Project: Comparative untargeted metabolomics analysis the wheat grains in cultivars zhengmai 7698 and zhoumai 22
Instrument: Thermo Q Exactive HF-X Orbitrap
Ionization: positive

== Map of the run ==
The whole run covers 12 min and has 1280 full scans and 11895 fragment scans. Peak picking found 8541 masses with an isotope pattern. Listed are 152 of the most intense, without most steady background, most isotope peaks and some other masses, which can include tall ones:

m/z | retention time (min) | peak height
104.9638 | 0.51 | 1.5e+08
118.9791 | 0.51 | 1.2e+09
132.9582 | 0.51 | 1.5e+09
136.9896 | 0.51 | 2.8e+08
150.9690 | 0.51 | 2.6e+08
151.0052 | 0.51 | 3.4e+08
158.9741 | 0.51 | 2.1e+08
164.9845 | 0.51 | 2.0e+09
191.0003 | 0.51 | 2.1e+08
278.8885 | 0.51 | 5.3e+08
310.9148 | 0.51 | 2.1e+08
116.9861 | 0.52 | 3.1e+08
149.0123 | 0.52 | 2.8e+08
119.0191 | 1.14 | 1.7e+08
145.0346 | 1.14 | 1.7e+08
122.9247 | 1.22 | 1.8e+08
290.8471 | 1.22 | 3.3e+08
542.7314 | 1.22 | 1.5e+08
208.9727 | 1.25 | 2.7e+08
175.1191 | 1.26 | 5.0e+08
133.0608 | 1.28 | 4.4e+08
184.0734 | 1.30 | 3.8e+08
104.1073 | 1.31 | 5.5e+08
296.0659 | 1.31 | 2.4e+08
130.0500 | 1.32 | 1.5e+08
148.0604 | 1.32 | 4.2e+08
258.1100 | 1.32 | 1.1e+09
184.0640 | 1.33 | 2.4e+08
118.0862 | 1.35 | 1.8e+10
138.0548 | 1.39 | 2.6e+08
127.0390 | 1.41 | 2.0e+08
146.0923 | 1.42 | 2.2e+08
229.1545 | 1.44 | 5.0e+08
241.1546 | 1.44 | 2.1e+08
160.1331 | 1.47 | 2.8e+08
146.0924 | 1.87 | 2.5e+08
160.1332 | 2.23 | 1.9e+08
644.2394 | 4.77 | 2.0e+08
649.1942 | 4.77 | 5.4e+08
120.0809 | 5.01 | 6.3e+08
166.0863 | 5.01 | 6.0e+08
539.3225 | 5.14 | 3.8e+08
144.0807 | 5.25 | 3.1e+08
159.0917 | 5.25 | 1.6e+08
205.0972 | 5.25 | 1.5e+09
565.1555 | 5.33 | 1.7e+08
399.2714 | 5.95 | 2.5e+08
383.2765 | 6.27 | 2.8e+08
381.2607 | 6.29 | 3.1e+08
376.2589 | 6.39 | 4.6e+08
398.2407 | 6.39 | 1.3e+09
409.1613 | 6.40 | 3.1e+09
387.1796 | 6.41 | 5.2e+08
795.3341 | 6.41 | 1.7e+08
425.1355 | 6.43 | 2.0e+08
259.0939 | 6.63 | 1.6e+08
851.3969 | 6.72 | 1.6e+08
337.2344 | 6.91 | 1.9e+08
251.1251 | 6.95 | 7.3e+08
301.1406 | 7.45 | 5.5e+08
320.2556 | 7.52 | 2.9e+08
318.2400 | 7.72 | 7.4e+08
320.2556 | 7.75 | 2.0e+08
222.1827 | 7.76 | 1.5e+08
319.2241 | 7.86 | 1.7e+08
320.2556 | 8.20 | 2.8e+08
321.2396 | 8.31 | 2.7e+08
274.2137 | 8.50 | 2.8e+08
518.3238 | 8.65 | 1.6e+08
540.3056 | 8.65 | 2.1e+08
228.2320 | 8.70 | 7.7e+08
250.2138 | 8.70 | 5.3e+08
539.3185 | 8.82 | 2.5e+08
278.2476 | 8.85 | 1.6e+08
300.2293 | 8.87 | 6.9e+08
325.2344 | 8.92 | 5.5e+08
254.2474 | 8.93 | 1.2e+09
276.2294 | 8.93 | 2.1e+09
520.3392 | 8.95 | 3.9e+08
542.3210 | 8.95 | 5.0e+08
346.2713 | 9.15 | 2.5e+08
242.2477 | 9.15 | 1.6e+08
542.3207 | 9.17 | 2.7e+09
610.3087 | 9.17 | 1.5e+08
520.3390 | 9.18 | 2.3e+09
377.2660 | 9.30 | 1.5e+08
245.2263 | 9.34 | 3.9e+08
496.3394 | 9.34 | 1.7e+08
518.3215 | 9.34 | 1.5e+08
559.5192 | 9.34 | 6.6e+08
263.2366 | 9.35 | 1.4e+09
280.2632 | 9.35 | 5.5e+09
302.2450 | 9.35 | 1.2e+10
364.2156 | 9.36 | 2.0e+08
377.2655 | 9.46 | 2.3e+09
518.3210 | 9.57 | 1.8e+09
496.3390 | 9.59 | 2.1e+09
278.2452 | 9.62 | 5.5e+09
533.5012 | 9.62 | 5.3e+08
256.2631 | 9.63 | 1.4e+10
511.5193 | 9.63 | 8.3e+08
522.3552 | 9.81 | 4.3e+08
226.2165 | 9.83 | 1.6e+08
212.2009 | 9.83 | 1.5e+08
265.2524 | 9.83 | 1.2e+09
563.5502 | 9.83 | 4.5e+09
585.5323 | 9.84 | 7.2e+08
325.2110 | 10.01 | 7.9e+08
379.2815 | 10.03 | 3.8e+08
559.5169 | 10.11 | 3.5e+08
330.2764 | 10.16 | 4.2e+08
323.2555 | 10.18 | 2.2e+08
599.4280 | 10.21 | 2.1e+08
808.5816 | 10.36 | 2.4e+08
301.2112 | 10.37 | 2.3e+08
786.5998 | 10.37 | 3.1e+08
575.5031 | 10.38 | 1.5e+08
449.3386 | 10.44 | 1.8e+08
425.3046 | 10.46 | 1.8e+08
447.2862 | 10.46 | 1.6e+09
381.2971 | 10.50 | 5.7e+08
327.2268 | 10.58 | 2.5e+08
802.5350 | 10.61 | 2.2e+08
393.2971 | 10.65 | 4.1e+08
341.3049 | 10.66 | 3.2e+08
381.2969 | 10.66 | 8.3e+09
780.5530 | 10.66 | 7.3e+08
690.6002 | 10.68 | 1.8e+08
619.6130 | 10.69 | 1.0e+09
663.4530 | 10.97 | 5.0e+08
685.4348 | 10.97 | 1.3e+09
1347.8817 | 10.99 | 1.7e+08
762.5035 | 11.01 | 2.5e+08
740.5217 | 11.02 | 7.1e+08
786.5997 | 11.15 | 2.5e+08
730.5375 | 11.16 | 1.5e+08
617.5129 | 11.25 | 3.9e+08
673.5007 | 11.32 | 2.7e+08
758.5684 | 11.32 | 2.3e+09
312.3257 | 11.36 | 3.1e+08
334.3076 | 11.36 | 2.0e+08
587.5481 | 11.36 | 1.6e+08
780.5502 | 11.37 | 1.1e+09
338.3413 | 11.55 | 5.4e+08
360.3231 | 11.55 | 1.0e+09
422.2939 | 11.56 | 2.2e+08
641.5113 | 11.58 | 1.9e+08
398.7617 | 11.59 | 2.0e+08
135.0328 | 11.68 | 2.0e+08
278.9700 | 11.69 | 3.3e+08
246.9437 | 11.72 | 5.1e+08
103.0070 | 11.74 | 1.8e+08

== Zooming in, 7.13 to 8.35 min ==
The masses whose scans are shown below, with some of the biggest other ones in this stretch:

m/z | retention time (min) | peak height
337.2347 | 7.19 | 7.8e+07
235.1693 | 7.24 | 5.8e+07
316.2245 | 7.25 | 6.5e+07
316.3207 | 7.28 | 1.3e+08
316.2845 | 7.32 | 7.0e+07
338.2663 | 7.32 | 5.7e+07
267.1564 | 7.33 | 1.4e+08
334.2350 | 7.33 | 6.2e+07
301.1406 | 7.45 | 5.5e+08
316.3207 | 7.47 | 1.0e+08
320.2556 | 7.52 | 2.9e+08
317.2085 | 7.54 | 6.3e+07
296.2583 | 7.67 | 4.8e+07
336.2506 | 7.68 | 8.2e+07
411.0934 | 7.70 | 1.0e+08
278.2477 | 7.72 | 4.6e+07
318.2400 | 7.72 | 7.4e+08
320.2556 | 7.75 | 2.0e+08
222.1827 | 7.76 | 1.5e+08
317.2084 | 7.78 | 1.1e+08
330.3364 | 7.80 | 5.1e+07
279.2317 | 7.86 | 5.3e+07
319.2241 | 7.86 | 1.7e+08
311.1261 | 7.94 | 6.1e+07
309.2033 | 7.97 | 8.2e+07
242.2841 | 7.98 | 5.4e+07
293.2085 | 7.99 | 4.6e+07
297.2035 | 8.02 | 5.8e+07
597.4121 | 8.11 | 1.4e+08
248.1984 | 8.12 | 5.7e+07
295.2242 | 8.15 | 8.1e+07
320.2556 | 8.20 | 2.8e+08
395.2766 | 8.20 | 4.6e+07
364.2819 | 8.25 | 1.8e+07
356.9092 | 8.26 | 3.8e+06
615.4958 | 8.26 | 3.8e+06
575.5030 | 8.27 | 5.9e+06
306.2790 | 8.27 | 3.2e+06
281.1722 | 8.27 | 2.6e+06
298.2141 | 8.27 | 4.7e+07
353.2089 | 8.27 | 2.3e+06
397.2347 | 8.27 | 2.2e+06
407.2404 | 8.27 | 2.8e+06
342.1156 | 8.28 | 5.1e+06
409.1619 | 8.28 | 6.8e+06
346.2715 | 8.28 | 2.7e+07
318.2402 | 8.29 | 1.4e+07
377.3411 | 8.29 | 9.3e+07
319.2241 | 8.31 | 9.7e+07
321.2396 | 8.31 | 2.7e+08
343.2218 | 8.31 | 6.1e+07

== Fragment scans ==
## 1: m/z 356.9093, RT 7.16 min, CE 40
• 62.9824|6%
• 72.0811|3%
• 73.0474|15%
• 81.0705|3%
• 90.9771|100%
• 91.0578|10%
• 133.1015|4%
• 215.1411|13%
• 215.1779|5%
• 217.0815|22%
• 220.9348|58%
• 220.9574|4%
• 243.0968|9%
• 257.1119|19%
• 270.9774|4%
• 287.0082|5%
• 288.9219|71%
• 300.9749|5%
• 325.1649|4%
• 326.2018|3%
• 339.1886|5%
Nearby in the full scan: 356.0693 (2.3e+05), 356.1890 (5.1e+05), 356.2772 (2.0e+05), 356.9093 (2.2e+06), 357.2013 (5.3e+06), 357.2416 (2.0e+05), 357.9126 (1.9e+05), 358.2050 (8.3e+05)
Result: Reads as inorganic or metal-containing ion. A better scan would help confirm this. Estimated probability 0.78. The spectrum may be mixed.

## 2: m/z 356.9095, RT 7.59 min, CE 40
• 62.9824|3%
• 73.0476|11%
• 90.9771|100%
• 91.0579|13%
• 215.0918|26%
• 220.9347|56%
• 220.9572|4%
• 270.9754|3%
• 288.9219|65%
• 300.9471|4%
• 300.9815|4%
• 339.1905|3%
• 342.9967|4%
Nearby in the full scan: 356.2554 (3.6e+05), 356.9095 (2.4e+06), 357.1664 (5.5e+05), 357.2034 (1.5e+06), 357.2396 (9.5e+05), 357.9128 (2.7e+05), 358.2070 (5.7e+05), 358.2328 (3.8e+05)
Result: Reads as inorganic or metal-containing ion. A better scan would help confirm this. Estimated probability 0.78. The spectrum may be mixed.

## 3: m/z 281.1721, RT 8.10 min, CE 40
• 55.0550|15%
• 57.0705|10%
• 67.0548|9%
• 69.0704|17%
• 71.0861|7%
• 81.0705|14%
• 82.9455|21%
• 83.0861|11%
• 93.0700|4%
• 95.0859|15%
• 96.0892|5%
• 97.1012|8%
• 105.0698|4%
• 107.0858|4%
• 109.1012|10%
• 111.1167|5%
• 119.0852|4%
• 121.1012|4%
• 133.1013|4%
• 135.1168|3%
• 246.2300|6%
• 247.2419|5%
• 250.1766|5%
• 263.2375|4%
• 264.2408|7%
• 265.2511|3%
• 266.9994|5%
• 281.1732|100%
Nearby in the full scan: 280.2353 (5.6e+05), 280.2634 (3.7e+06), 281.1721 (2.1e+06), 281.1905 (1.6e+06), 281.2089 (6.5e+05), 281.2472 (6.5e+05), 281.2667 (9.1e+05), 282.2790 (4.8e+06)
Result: C14H26NaO4+; most likely C14H26O4 as [M+Na]+. No structure assigned. Estimated probability 0.73. The spectrum may be mixed.
Assigned peaks:
- 55.0550 = C4H7+
- 57.0705 = C4H9+
- 67.0548 = C5H7+
- 69.0704 = C5H9+
- 71.0861 = C5H11+
- 81.0705 = C6H9+
- 83.0861 = C6H11+
- 93.0700 = C7H9+
- 95.0859 = C7H11+
- 97.1012 = C7H13+
- 105.0698 = C8H9+
- 107.0858 = C8H11+
- 109.1012 = C8H13+
- 111.1167 = C8H15+
- 119.0852 = C9H11+
- 121.1012 = C9H13+
- 133.1013 = C10H13+
- 135.1168 = C10H15+
- 281.1732 = precursor

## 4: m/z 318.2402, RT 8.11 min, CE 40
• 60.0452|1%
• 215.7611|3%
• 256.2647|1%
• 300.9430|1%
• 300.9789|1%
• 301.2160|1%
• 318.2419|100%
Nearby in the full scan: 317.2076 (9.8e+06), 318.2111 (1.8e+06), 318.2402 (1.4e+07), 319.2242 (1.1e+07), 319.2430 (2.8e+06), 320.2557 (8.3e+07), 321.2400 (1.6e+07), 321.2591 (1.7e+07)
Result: Best ion formula, uncertain: C18H33NNaO2+. This ion alone may not settle the call.

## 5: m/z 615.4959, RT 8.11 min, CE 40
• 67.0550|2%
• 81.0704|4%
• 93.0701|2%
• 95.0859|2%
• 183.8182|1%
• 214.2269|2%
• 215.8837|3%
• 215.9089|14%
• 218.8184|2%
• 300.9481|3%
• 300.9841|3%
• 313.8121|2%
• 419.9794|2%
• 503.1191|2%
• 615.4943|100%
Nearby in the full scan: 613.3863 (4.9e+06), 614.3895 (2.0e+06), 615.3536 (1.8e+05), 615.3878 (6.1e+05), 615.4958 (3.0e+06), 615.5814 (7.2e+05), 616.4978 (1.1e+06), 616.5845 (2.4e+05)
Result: By mass alone: 95.0859 C7H11+, 93.0701 C7H9+, 81.0704 C6H9+, 67.0550 C5H7+. No formula scored well. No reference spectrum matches.

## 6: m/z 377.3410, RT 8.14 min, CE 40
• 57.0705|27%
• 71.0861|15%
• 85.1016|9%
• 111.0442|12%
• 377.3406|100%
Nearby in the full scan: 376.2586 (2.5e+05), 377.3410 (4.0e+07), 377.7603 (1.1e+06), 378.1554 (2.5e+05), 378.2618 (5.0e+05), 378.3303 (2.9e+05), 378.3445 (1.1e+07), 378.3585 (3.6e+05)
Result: The ion is C25H45O2+. Estimated probability 1.00. Likely class: Phenols.
Assigned peaks:
- 57.0705 = C4H9+
- 71.0861 = C5H11+
- 85.1016 = C6H13+
- 111.0442 = C6H7O2+
- 377.3406 = precursor

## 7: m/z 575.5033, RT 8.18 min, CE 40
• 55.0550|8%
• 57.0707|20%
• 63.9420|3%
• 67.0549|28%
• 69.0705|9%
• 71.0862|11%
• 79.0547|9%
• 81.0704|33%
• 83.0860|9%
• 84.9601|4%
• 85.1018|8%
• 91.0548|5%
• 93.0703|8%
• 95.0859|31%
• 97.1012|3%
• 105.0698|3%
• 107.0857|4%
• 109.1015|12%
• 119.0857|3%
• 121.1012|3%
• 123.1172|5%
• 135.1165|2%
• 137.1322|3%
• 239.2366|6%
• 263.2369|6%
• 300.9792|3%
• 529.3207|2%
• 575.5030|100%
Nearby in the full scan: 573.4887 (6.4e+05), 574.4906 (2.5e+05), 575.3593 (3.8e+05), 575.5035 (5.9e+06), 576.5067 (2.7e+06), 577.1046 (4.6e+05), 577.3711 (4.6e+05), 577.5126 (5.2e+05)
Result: C37H67O4+; most likely C37H68O5 as [M+H-H2O]+. No structure assigned. Estimated probability 0.94. Likely class: Glycerolipids.
Assigned peaks:
- 55.0550 = C4H7+
- 57.0707 = C4H9+
- 67.0549 = C5H7+
- 69.0705 = C5H9+
- 71.0862 = C5H11+
- 79.0547 = C6H7+
- 81.0704 = C6H9+
- 83.0860 = C6H11+
- 85.1018 = C6H13+
- 91.0548 = C7H7+
- 93.0703 = C7H9+
- 95.0859 = C7H11+
- 97.1012 = C7H13+
- 105.0698 = C8H9+
- 107.0857 = C8H11+
- 109.1015 = C8H13+
- 119.0857 = C9H11+
- 121.1012 = C9H13+
- 123.1172 = C9H15+
- 135.1165 = C10H15+
- 137.1322 = C10H17+
- 239.2366 = C16H31O+
- 263.2369 = C18H31O+
- 575.5030 = precursor

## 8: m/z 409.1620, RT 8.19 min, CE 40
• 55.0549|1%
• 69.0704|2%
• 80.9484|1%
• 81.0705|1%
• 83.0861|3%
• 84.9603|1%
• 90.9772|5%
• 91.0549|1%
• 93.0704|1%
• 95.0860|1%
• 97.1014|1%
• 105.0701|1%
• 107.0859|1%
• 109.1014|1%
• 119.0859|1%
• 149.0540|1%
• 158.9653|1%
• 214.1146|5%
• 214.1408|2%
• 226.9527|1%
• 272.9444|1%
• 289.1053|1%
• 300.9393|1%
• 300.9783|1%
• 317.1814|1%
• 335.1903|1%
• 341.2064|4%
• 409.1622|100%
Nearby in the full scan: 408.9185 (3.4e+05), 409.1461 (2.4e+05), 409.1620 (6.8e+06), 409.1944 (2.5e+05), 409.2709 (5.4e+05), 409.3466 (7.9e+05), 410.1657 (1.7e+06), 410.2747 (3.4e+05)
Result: By mass alone: 119.0859 C9H11+, 109.1014 C8H13+, 107.0859 C8H11+, 105.0701 C8H9+, 97.1014 C7H13+, 95.0860 C7H11+, 93.0704 C7H9+, 91.0549 C7H7+, 83.0861 C6H11+, 81.0705 C6H9+, 69.0704 C5H9+, 55.0549 C4H7+. No formula scored well. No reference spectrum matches.

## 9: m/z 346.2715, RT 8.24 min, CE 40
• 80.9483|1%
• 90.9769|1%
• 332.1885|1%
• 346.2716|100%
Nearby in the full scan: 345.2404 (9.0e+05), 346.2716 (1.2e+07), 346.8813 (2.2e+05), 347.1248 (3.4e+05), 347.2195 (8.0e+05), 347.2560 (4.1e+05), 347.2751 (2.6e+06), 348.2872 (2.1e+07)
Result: The ion is C20H37NNaO2+. This ion alone may not settle the call.

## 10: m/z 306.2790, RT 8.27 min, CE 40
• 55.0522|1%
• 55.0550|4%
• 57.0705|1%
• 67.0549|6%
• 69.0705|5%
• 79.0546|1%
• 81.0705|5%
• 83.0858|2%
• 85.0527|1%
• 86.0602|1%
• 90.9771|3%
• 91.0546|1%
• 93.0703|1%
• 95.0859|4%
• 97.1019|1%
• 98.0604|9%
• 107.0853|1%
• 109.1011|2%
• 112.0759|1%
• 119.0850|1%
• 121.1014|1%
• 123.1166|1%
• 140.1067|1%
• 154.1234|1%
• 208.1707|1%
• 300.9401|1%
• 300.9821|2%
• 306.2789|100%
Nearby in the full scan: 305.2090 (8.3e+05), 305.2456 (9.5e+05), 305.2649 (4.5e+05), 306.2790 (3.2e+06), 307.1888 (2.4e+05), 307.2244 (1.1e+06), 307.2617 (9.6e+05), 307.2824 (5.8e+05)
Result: C20H36NO+; most likely C20H35NO as [M+H]+. No structure assigned. Estimated probability 0.71.
Assigned peaks:
- 55.0550 = C4H7+
- 57.0705 = C4H9+
- 67.0549 = C5H7+
- 69.0705 = C5H9+
- 79.0546 = C6H7+
- 81.0705 = C6H9+
- 83.0858 = C6H11+
- 86.0602 = C4H8NO+
- 91.0546 = C7H7+
- 93.0703 = C7H9+
- 95.0859 = C7H11+
- 97.1019 = C7H13+
- 98.0604 = C5H8NO+
- 107.0853 = C8H11+
- 109.1011 = C8H13+
- 112.0759 = C6H10NO+
- 119.0850 = C9H11+
- 121.1014 = C9H13+
- 123.1166 = C9H15+
- 140.1067 = C8H14NO+
- 154.1234 = C9H16NO+
- 208.1707 = C13H22NO+ loss of C7H14
- 306.2789 = precursor

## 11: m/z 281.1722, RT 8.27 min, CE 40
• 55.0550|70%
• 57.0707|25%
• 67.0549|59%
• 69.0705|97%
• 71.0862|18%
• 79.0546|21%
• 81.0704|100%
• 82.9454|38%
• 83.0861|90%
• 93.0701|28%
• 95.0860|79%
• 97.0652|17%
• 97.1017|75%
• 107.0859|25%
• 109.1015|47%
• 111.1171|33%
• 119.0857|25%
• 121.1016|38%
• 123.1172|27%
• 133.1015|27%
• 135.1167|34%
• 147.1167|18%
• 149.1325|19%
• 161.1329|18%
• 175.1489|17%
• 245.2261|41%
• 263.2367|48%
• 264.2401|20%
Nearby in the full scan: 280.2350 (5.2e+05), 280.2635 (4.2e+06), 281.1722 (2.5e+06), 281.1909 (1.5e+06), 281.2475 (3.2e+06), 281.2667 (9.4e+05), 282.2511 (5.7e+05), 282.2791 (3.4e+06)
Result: By mass alone: 123.1172 C9H15+, 111.1171 C8H15+, 109.1015 C8H13+, 97.1017 C7H13+, 97.0652 C6H9O+, 95.0860 C7H11+, 83.0861 C6H11+, 81.0704 C6H9+, 79.0546 C6H7+, 71.0862 C5H11+, 69.0705 C5H9+, 67.0549 C5H7+, 57.0707 C4H9+, 55.0550 C4H7+. Candidate ion formulas, none certain: C14H24F3O2+, score 0.15. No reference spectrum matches. The spectrum may be mixed.

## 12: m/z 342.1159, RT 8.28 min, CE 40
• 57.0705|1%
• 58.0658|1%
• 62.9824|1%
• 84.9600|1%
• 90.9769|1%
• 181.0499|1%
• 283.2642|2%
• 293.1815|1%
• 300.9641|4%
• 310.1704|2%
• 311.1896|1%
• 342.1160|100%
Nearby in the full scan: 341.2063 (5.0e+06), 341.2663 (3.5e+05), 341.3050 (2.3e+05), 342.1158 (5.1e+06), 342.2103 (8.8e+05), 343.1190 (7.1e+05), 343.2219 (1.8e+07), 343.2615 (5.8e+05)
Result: By mass alone: 58.0658 C3H8N+, 57.0705 C4H9+. No formula scored well. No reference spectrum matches.

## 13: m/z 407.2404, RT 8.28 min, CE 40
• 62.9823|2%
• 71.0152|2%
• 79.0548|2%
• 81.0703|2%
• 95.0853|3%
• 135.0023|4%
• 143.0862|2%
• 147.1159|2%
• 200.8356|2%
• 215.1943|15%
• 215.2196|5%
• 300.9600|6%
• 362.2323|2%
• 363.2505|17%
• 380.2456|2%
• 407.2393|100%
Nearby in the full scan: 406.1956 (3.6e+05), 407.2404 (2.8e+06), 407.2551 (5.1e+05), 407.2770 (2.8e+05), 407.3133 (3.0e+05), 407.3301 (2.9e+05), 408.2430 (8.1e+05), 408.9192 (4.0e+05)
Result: Neutral losses: CO2 to 363.2505. By mass alone: 143.0862 C11H11+, 95.0853 C7H11+, 81.0703 C6H9+, 79.0548 C6H7+. No formula scored well. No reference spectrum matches.

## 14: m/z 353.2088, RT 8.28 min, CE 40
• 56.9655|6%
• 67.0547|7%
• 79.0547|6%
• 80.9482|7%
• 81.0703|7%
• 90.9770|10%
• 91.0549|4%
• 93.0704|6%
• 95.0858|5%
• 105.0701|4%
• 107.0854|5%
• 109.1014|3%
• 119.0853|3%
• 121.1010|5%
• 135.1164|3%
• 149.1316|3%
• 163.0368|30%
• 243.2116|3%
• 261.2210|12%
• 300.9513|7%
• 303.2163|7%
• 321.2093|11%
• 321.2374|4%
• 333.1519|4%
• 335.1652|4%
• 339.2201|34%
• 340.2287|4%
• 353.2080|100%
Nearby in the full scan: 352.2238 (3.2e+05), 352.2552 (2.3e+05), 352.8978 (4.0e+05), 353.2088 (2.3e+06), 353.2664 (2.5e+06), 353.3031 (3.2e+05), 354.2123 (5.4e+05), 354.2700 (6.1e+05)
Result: By mass alone: 135.1164 C10H15+, 121.1010 C9H13+, 119.0853 C9H11+, 109.1014 C8H13+, 107.0854 C8H11+, 105.0701 C8H9+, 95.0858 C7H11+, 93.0704 C7H9+, 91.0549 C7H7+, 81.0703 C6H9+, 79.0547 C6H7+, 67.0547 C5H7+. No formula scored well. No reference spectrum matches. The spectrum may be mixed.

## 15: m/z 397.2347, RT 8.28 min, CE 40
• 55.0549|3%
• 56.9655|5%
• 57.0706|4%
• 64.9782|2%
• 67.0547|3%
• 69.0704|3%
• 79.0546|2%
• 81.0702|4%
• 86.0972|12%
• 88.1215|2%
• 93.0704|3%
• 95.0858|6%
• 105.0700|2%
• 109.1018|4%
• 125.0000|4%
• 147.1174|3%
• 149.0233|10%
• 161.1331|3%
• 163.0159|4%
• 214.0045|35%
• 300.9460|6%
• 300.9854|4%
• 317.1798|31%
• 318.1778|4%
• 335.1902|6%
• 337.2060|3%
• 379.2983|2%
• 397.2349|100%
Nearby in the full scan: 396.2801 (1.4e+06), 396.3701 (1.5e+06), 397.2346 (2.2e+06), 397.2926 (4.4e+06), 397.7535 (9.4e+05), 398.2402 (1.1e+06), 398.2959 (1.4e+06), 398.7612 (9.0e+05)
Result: By mass alone: 161.1331 C12H17+, 147.1174 C11H15+, 109.1018 C8H13+, 105.0700 C8H9+, 95.0858 C7H11+, 93.0704 C7H9+, 86.0972 C5H12N+, 81.0702 C6H9+, 79.0546 C6H7+, 69.0704 C5H9+, 67.0547 C5H7+, 57.0706 C4H9+, 55.0549 C4H7+. Commonly read as 86.0972 (leucine or isoleucine immonium), though other structures fit. No formula scored well. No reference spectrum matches. The spectrum may be mixed.

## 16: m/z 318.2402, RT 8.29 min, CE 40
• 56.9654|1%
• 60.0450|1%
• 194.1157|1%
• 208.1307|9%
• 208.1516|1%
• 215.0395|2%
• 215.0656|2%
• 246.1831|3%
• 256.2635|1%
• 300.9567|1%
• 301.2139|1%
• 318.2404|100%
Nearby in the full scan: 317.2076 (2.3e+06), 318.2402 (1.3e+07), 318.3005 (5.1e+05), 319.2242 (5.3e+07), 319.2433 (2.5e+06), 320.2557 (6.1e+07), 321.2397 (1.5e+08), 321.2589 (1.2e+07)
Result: By mass alone: 60.0450 C2H6NO+. Candidate ion formulas, none certain: C18H33NNaO2+, score 0.10. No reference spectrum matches.

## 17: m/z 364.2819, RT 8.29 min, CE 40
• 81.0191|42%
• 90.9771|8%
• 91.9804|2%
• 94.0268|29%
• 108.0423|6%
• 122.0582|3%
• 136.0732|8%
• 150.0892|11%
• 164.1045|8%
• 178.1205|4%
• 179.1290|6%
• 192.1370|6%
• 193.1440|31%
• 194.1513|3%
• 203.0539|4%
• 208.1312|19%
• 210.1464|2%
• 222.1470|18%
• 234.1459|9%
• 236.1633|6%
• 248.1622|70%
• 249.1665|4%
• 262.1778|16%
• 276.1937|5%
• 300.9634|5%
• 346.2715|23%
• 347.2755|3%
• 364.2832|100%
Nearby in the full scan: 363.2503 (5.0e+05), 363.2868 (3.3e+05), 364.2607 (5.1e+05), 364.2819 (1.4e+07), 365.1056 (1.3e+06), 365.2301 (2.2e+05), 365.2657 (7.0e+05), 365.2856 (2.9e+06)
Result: Neutral losses: H2O to 346.2715. Candidate ion formulas, none certain: C20H39NNaO3+, score 0.17. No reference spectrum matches.

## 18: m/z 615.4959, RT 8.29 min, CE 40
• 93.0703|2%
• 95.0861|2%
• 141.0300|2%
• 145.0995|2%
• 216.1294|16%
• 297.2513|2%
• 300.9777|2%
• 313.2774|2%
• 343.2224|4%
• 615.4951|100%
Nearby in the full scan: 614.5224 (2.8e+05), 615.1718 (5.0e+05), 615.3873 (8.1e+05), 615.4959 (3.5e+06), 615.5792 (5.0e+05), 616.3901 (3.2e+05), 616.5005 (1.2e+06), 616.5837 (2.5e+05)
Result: By mass alone: 141.0300 C5H5N2O3+, 95.0861 C7H11+, 93.0703 C7H9+. No formula scored well. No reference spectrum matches.

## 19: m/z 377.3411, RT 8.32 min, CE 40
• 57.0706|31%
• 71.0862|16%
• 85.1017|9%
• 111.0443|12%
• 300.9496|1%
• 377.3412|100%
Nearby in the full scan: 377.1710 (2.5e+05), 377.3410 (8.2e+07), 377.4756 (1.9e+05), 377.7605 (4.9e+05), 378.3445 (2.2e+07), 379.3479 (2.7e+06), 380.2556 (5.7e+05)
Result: The ion is C25H45O2+. Estimated probability 1.00. Likely class: Phenols.
Assigned peaks:
- 57.0706 = C4H9+
- 71.0862 = C5H11+
- 85.1017 = C6H13+
- 111.0443 = C6H7O2+
- 377.3412 = precursor

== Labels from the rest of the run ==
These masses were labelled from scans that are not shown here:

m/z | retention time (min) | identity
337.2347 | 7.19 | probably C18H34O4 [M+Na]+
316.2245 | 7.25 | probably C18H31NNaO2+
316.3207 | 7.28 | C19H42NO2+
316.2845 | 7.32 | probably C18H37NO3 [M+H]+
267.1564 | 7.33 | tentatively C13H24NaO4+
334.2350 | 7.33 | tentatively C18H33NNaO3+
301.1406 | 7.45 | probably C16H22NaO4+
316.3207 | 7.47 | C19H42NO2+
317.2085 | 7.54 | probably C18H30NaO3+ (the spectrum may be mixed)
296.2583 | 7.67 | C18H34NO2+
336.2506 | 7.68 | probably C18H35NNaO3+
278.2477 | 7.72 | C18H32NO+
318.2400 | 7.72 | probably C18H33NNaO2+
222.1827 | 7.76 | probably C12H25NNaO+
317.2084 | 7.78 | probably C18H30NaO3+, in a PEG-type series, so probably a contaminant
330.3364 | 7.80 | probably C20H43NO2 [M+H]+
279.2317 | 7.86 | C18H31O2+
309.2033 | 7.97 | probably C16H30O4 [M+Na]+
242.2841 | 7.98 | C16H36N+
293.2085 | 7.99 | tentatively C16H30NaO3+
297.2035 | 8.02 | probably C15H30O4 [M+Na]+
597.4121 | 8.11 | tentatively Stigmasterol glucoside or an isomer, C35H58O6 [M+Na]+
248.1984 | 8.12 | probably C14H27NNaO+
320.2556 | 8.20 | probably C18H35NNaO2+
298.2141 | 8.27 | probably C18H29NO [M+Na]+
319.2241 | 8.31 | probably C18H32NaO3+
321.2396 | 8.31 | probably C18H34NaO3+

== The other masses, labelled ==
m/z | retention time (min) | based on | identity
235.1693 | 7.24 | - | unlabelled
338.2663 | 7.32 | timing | probably [M+Na]+ of the molecule that gives 316.2845 (C18H37NO3)
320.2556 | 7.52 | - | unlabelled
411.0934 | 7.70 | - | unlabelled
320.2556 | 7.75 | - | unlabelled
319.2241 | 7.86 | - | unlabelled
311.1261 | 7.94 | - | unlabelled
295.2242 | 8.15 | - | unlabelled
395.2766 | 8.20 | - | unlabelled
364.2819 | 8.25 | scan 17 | unlabelled
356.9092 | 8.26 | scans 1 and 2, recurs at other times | probably an inorganic or metal-containing ion (perhaps background, or a peak's tail)
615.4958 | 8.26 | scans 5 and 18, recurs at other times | unlabelled (perhaps background, or a peak's tail)
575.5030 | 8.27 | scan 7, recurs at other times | probably C37H68O5 [M+H-H2O]+ (perhaps background, or a peak's tail)
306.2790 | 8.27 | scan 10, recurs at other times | probably C20H35NO [M+H]+ (perhaps background, or a peak's tail)
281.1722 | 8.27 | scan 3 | probably C14H26O4 [M+Na]+ (the spectrum may be mixed)
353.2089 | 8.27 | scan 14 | unlabelled
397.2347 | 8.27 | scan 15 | unlabelled
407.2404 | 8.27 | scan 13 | unlabelled
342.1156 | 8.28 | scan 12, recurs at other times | unlabelled (perhaps background, or a peak's tail)
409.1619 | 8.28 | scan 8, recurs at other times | unlabelled (perhaps background, or a peak's tail)
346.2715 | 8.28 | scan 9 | probably C20H37NNaO2+
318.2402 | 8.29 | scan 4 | tentatively C18H33NNaO2+
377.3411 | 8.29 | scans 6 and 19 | C25H45O2+
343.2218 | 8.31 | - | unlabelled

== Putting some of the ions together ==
- At 7.32 min, 2 masses probably come from one molecule, C18H37NO3: 316.2845 [M+H]+ and 338.2663 [M+Na]+.